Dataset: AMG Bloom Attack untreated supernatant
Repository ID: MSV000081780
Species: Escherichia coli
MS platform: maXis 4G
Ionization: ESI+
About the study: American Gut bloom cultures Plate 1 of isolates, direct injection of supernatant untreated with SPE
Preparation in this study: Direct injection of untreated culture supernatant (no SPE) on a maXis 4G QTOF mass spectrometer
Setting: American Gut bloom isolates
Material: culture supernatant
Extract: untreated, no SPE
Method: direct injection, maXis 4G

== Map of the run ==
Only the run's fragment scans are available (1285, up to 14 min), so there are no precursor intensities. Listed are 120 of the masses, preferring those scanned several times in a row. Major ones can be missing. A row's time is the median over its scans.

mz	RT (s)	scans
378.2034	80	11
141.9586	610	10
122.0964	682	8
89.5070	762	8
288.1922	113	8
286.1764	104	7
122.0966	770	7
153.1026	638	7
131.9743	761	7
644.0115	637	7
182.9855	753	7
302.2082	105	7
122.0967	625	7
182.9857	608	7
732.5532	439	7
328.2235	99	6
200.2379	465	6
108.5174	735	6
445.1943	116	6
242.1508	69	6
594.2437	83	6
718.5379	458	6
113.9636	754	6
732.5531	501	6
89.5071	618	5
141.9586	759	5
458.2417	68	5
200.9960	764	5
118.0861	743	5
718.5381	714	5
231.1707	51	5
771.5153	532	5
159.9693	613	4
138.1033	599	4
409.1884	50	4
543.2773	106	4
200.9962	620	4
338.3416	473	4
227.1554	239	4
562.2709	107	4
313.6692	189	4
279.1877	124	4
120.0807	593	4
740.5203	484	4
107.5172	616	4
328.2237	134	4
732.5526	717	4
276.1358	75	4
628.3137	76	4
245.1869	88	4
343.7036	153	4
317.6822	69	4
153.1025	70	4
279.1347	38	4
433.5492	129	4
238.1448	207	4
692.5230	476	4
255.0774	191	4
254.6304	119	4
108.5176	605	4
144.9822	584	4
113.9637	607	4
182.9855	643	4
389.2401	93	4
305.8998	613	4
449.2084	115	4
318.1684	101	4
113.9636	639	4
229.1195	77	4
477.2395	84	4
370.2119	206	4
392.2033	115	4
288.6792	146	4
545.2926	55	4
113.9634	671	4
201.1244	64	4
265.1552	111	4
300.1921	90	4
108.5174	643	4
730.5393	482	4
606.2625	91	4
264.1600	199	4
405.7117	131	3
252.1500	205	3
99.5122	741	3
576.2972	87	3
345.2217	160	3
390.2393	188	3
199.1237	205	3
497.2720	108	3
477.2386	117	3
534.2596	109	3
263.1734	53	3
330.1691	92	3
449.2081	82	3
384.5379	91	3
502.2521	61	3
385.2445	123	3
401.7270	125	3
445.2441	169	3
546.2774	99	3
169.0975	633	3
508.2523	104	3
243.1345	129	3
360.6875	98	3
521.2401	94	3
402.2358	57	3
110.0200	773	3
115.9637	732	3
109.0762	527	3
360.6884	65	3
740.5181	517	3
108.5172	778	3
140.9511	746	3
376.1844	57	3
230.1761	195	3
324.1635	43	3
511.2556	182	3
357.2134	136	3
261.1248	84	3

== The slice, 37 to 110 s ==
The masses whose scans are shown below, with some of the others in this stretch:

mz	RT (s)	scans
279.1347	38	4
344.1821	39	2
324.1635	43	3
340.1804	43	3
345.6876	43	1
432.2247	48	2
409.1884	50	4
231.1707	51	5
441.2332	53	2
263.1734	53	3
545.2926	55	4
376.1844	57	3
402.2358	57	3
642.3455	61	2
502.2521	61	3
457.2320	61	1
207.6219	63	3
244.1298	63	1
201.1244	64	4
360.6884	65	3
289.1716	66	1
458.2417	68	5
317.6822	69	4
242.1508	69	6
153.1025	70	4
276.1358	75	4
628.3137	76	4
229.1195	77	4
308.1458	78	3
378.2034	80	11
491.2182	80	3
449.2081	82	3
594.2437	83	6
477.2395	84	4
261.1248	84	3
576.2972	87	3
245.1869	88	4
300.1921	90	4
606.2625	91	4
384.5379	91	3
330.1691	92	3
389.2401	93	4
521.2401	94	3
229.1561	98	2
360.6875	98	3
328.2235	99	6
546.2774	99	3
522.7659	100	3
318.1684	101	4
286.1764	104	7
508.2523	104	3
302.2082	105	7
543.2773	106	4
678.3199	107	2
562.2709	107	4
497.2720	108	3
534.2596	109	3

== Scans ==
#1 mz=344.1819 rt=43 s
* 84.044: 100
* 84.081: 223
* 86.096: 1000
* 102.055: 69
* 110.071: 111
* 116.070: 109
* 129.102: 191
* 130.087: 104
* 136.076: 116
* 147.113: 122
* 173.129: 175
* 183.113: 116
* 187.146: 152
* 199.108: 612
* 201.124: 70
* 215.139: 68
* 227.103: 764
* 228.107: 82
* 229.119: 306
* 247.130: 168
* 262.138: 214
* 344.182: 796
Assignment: [M+H]+ of C15H25N3O6; a weak lead is Pro-Glu-Val, CC(C)C(NC(=O)C(CCC(=O)O)NC(=O)C1CCCN1)C(=O)O or something close to it. (p = 0.59).
Fragment ions: m/z 84.044 C4H6NO+ | m/z 84.081 C5H10N+ | m/z 86.096 C5H12N+ | m/z 102.055 C4H8NO2+ | m/z 110.071 C5H8N3+ | m/z 116.070 C5H10NO2+ | m/z 129.102 C6H13N2O+ | m/z 130.087 C6H12NO2+ | m/z 136.076 C8H10NO+ | m/z 147.113 C6H15N2O2+ | m/z 173.129 C8H17N2O2+ | m/z 183.113 C9H15N2O2+ | m/z 199.108 C9H15N2O3+ | m/z 201.124 C9H17N2O3+ | m/z 215.139 C10H19N2O3+ | m/z 227.103 C10H15N2O4+ | m/z 229.119 C10H17N2O4+ | m/z 247.130 C10H19N2O5+ loss of C5H7NO | m/z 262.138 C10H20N3O5+ loss of C5H6O | m/z 344.182 C15H26N3O6+ (precursor)

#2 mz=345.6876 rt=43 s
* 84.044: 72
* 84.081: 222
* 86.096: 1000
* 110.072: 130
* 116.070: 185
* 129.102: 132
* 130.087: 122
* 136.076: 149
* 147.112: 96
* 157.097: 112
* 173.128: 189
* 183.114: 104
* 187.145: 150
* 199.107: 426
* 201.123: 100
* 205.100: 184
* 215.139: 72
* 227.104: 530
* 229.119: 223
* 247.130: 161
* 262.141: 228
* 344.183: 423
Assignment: Fragments with one fitting formula: 116.070 C5H10NO2+, 86.096 C5H12N+, 84.081 C5H10N+, 84.044 C4H6NO+. Often a marker: 86.096 (leucine or isoleucine immonium), 84.081 (lysine or pipecolate immonium); isomers are possible. Formula: undetermined. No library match.

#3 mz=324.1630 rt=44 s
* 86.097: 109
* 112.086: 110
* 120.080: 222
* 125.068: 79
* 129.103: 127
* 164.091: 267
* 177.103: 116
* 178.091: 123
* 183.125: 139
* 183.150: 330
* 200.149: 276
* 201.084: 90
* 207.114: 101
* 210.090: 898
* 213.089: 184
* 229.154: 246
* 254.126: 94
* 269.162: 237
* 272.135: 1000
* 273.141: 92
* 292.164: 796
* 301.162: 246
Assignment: Fragments with one fitting formula: 120.080 C8H10N+, 86.097 C5H12N+. Often a marker: 120.080 (phenylalanine immonium); isomers are possible. Formula: undetermined. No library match.

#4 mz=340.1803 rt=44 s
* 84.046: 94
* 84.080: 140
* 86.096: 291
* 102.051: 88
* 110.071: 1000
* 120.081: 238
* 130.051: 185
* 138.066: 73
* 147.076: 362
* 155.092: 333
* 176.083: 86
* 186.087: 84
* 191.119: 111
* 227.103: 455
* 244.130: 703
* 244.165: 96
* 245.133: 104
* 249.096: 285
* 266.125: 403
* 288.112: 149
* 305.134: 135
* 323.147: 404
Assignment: Fragments with one fitting formula: 147.076 C5H11N2O3+, 130.051 C5H8NO3+, 120.081 C8H10N+, 86.096 C5H12N+, 84.080 C5H10N+. Often a marker: 120.081 (phenylalanine immonium), 86.096 (leucine or isoleucine immonium); isomers are possible. Formula: undetermined. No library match.

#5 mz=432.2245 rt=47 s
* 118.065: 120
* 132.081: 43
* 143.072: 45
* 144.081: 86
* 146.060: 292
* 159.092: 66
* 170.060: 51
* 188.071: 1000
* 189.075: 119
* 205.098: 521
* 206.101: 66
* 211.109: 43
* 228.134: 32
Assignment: [M+H]+ of C21H29N5O5; a weak lead is CC(C)CC(NC(=O)C(N)CC(N)=O)C(=O)NC(Cc1c[nH]c2ccccc12)C(=O)O or something close to it. (p = 0.52).
Ranked candidates for C21H29N5O5 [M+H]+: CC(C)CC(NC(=O)C(N)CC(N)=O)C(=O)NC(Cc1c[nH]c2ccccc12)C(=O)O (0.23) | CCC(C)C(NC(=O)C(N)CC(N)=O)C(=O)NC(Cc1c[nH]c2ccccc12)C(=O)O (0.07) | something else (0.70)
Fragment ions: m/z 118.065 C8H8N+ | m/z 132.081 C9H10N+ | m/z 144.081 C10H10N+ | m/z 146.060 C9H8NO+ | m/z 159.092 C10H11N2+ | m/z 170.060 C11H8NO+ | m/z 188.071 C11H10NO2+ | m/z 205.098 C11H13N2O2+ | m/z 211.109 C10H15N2O3+

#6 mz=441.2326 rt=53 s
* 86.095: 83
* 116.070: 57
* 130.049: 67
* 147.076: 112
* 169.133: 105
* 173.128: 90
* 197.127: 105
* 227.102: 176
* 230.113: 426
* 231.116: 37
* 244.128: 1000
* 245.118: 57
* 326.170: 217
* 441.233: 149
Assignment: Likely formula C20H32N4O7 ([M+H]+, ion C20H33N4O7+). (p = 0.82).
Ranked candidates for C20H32N4O7 [M+H]+: CC(C)C(NC(=O)C1CCCN1)C(=O)NC(CCC(=O)O)C(=O)N1CCCC1C(=O)O (in silico) (0.11) | something else (0.89)
Fragment ions: m/z 86.095 C5H12N+ | m/z 116.070 C5H10NO2+ | m/z 147.076 C5H11N2O3+ | m/z 169.133 C9H17N2O+ | m/z 173.128 C8H17N2O2+ | m/z 227.102 C10H15N2O4+ | m/z 230.113 C9H16N3O4+ | m/z 244.128 C10H18N3O4+ | m/z 245.118 C15H17O3+ | m/z 326.170 C15H24N3O5+ | m/z 441.233 C20H33N4O7+ (precursor)

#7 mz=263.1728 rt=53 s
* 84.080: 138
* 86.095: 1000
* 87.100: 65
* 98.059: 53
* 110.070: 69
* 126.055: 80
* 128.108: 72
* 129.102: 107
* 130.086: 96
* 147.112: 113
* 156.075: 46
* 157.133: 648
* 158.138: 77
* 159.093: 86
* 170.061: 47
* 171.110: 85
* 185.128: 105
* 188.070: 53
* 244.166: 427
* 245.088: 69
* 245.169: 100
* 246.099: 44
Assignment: Fragments with one fitting formula: 147.112 C6H15N2O2+, 128.108 C7H14NO+, 84.080 C5H10N+. Formula: undetermined. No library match.

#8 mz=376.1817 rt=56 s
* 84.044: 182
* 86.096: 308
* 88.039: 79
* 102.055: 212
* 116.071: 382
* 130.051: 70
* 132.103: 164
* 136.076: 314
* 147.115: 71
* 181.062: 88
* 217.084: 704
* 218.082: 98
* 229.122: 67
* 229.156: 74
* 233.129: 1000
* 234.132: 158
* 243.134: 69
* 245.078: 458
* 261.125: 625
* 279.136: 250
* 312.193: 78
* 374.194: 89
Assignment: Fragments with one fitting formula: 132.103 C6H14NO2+, 130.051 C5H8NO3+, 116.071 C5H10NO2+, 102.055 C4H8NO2+, 88.039 C3H6NO2+, 86.096 C5H12N+, 84.044 C4H6NO+. Often a marker: 86.096 (leucine or isoleucine immonium), 84.044 (glutamate or glutamine fragment); isomers are possible. Formula: undetermined. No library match.

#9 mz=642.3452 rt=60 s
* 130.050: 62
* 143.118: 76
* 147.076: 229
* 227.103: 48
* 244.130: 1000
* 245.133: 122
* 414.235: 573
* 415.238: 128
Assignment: Likely formula C28H47N7O10 ([M+H]+, ion C28H48N7O10+). (p = 0.76).
Fragment ions: m/z 130.050 C5H8NO3+ | m/z 143.118 C7H15N2O+ | m/z 147.076 C5H11N2O3+

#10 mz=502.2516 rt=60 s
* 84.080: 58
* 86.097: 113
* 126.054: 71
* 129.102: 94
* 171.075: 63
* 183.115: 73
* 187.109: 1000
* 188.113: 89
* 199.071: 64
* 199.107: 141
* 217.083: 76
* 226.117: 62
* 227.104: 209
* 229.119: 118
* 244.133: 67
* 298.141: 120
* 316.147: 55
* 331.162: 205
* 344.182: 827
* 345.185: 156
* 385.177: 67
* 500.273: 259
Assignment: Likely formula C21H35N5O9 ([M+H]+, ion C21H36N5O9+). This scan alone may not settle the call. (p = 0.79).
Ranked candidates for C21H35N5O9 [M+H]+: CC(N)C(=O)NC(CO)C(=O)N1CCCC1C(=O)NC(CCC(=O)O)C(=O)NC(C(=O)O)C(C)C (in silico) (0.13) | something else (0.87)
Fragment ions: m/z 84.080 C5H10N+ | m/z 86.097 C5H12N+ | m/z 129.102 C6H13N2O+ | m/z 187.109 C8H15N2O3+ | m/z 199.071 C8H11N2O4+ | m/z 217.083 C8H13N2O5+ | m/z 227.104 C10H15N2O4+ | m/z 229.119 C10H17N2O4+ | m/z 244.133 C15H18NO2+ | m/z 316.147 C8H22N5O8+ | m/z 331.162 C13H23N4O6+ | m/z 344.182 C15H26N3O6+

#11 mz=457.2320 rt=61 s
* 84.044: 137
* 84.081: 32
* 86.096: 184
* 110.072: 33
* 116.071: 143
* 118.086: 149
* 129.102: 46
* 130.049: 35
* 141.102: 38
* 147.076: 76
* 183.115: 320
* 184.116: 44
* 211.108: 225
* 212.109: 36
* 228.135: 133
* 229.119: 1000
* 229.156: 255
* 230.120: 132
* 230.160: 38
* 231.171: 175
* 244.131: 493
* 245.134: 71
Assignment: The ion at 229.119 would be the monomer if this is a proton-bound dimer. Fragments with one fitting formula: 147.076 C5H11N2O3+, 118.086 C5H12NO2+, 116.071 C5H10NO2+, 86.096 C5H12N+, 84.044 C4H6NO+. Often a marker: 86.096 (leucine or isoleucine immonium); isomers are possible. Formula: undetermined. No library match.

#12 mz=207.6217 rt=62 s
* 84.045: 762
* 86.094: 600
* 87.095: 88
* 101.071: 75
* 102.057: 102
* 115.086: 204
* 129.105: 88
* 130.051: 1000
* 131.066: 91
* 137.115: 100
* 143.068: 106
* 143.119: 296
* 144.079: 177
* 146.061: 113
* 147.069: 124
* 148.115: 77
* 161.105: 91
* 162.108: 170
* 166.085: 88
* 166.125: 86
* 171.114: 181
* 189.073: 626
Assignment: Formula: undetermined. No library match.

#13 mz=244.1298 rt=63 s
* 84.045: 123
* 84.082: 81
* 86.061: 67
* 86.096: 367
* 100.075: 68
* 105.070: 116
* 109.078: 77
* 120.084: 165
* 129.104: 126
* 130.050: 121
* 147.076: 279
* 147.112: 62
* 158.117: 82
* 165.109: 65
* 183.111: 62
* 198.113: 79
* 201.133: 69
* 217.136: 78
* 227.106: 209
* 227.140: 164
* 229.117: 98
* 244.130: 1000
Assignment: Tentative composition C10H18N3O4+.

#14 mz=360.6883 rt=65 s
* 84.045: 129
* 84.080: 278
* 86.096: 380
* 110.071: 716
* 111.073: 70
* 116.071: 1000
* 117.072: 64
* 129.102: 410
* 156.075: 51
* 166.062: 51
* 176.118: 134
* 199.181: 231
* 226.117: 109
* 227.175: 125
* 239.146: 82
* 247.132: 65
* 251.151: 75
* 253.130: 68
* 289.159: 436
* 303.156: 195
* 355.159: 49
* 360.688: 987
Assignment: Fragments with one fitting formula: 116.071 C5H10NO2+, 110.071 C5H8N3+, 86.096 C5H12N+, 84.080 C5H10N+, 84.045 C4H6NO+. Often a marker: 110.071 (histidine immonium), 86.096 (leucine or isoleucine immonium), 84.080 (lysine or pipecolate immonium); isomers are possible. Formula: undetermined. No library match.

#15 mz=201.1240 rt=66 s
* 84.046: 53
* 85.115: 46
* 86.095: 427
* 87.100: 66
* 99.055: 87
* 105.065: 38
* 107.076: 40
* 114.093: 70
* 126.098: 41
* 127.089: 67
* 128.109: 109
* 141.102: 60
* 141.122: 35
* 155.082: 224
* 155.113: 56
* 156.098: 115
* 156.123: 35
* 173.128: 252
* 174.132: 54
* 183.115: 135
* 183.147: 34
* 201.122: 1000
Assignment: Losses from the precursor: CO to 173.128, C2H6O to 155.082, C2H4O2 to 141.102. Fragments with one fitting formula: 105.065 C3H9N2O2+, 99.055 C4H7N2O+. Formula: undetermined. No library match.

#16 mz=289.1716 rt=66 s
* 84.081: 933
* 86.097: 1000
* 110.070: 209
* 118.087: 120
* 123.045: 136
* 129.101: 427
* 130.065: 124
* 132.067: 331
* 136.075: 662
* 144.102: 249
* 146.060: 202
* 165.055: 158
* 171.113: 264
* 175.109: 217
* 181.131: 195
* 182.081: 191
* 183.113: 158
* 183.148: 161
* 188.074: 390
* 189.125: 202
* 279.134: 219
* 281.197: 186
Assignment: Fragments with one fitting formula: 130.065 C9H8N+, 118.087 C5H12NO2+, 86.097 C5H12N+, 84.081 C5H10N+. Often a marker: 86.097 (leucine or isoleucine immonium), 84.081 (lysine or pipecolate immonium); isomers are possible. Formula: undetermined. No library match.

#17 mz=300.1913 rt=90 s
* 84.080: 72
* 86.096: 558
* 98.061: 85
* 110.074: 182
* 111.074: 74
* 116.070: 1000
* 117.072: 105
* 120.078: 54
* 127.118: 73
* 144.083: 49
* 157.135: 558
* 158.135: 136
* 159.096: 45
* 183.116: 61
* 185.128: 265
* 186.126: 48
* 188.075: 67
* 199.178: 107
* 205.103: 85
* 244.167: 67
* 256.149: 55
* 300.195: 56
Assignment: Likely formula C14H25N3O4 ([M+H]+, ion C14H26N3O4+). This scan alone may not settle the call. (p = 0.89).
Fragment ions: m/z 84.080 C5H10N+ | m/z 86.096 C5H12N+ | m/z 116.070 C5H10NO2+ | m/z 185.128 C9H17N2O2+ | m/z 244.167 C11H22N3O3+ loss of C3H4O | m/z 300.195 C14H26N3O4+ (precursor)

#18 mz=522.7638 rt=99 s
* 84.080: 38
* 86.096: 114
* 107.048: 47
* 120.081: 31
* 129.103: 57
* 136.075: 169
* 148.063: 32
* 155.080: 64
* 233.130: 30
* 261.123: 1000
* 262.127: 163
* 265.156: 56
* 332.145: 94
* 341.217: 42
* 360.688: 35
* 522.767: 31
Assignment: Fragments with one fitting formula: 129.103 C6H13N2O+, 86.096 C5H12N+. Formula: undetermined. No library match.

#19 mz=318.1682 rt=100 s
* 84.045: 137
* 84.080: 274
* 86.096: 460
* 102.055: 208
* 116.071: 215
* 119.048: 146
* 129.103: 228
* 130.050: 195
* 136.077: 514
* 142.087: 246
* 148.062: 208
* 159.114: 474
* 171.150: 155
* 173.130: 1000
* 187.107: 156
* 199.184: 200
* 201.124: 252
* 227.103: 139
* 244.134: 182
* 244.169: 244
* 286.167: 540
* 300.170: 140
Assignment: Likely formula C13H23N3O6 ([M+H]+, ion C13H24N3O6+). (p = 0.82).
Fragment ions: m/z 84.045 C4H6NO+ | m/z 84.080 C5H10N+ | m/z 86.096 C5H12N+ | m/z 102.055 C4H8NO2+ | m/z 116.071 C5H10NO2+ | m/z 119.048 C6H5N3+• | m/z 129.103 C6H13N2O+ | m/z 130.050 C5H8NO3+ | m/z 136.077 C8H10NO+ | m/z 142.087 C7H12NO2+ | m/z 159.114 C7H15N2O2+ | m/z 171.150 C9H19N2O+ | m/z 187.107 C8H15N2O3+ | m/z 201.124 C9H17N2O3+ | m/z 227.103 C10H15N2O4+ loss of C3H9NO2

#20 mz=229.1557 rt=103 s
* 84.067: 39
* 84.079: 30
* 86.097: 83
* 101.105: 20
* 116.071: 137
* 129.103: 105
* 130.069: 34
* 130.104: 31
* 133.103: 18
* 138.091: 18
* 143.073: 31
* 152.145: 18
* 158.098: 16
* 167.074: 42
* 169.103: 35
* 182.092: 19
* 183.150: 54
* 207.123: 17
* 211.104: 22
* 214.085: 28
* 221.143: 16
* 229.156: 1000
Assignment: Tentative composition C11H21N2O3+. (p = 0.60).
Fragment ions: m/z 86.097 C5H12N+ | m/z 116.071 C5H10NO2+ | m/z 129.103 C6H13N2O+ | m/z 138.091 C8H12NO+ loss of C3H9NO2 | m/z 143.073 C10H9N+• | m/z 183.150 C10H19N2O+ loss of CH2O2 | m/z 229.156 C11H21N2O3+ (precursor)

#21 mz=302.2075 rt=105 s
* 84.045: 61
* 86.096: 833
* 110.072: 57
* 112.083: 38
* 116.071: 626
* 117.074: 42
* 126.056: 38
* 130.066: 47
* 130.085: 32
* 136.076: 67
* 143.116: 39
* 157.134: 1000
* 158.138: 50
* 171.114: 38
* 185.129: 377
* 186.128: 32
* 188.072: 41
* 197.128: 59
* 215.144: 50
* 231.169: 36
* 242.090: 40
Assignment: [M+H]+ of C14H27N3O4; a weak lead is Ala-Ile-Val, CCC(C)C(NC(=O)C(C)N)C(=O)NC(C(=O)O)C(C)C or something close to it. (p = 0.52).
Fragment ions: m/z 84.045 C4H6NO+ | m/z 86.096 C5H12N+ | m/z 110.072 C5H8N3+ | m/z 116.071 C5H10NO2+ | m/z 130.066 C9H8N+ | m/z 136.076 C8H10NO+ | m/z 157.134 C8H17N2O+ | m/z 185.129 C9H17N2O2+ | m/z 197.128 C10H17N2O2+

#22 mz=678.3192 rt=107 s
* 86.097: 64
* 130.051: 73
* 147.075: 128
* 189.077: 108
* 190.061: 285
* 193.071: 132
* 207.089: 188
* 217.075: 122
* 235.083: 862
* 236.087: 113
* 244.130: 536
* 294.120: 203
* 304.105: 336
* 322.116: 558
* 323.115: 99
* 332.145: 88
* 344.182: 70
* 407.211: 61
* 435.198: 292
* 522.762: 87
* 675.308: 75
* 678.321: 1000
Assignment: Likely formula C29H43N9O10 ([M+H]+, ion C29H44N9O10+). (p = 0.72).
Fragment ions: m/z 86.097 C5H12N+ | m/z 189.077 C9H9N4O+ | m/z 190.061 C9H8N3O2+ | m/z 207.089 C9H11N4O2+ | m/z 217.075 C12H11NO3+• | m/z 678.321 C29H44N9O10+ (precursor)

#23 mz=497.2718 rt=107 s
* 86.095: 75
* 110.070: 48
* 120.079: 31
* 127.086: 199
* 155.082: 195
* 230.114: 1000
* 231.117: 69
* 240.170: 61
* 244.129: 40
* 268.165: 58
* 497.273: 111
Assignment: [M+H]+ of C22H36N6O7; a weak lead is CCC(C)C(NC(=O)C1CCCN1C(=O)CN)C(=O)N1CCCC1C(=O)NC(CC(N)=O)C(=O)O or something close to it. (p = 0.52).
Fragment ions: m/z 127.086 C6H11N2O+ | m/z 155.082 C7H11N2O2+ | m/z 230.114 C9H16N3O4+ | m/z 240.170 C12H22N3O2+ | m/z 268.165 C13H22N3O3+ | m/z 497.273 C22H37N6O7+ (precursor)

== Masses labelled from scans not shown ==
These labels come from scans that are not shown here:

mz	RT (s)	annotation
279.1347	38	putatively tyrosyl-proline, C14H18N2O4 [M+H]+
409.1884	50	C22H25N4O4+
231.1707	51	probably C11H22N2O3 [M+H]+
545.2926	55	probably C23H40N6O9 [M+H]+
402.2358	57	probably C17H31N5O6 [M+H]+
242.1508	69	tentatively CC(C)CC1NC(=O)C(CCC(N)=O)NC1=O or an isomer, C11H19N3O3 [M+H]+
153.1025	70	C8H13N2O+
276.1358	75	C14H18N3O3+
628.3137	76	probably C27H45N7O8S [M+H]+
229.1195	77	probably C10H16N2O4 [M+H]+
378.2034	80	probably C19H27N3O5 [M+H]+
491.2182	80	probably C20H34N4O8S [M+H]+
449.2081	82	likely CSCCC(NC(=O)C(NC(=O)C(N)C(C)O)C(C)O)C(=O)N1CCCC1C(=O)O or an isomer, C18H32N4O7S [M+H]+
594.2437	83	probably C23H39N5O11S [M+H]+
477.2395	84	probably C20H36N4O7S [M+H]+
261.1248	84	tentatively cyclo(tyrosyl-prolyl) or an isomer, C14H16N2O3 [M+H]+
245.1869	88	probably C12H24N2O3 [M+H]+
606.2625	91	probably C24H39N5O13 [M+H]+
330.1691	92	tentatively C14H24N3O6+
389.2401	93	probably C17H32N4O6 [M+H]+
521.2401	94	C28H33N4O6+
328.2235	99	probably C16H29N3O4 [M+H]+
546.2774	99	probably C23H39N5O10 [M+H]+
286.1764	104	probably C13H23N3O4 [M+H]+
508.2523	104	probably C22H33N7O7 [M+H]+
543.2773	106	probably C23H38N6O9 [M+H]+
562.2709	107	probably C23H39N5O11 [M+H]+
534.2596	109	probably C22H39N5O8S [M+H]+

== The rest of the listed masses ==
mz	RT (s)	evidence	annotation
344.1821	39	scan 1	tentatively Pro-Glu-Val or an isomer, C15H25N3O6 [M+H]+
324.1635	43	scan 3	not assigned
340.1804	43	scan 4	not assigned
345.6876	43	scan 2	not assigned
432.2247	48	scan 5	tentatively CC(C)CC(NC(=O)C(N)CC(N)=O)C(=O)NC(Cc1c[nH]c2ccccc12)C(=O)O or an isomer, C21H29N5O5 [M+H]+
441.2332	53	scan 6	probably C20H32N4O7 [M+H]+
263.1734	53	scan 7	not assigned
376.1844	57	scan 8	not assigned
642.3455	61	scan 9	probably C28H47N7O10 [M+H]+
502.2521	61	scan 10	probably C21H35N5O9 [M+H]+
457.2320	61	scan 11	not assigned
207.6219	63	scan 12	not assigned
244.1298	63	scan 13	tentatively C10H18N3O4+
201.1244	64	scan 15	not assigned
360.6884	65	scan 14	not assigned
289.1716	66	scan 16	not assigned
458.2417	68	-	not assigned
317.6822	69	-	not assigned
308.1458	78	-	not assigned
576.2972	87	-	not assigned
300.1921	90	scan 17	probably C14H25N3O4 [M+H]+
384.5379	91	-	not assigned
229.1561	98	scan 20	tentatively C11H21N2O3+
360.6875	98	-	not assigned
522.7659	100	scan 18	not assigned
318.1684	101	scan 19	probably C13H23N3O6 [M+H]+
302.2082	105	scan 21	tentatively Ala-Ile-Val or an isomer, C14H27N3O4 [M+H]+
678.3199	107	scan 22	probably C29H43N9O10 [M+H]+
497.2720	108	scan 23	tentatively CCC(C)C(NC(=O)C1CCCN1C(=O)CN)C(=O)N1CCCC1C(=O)NC(CC(N)=O)C(=O)O or an isomer, C22H36N6O7 [M+H]+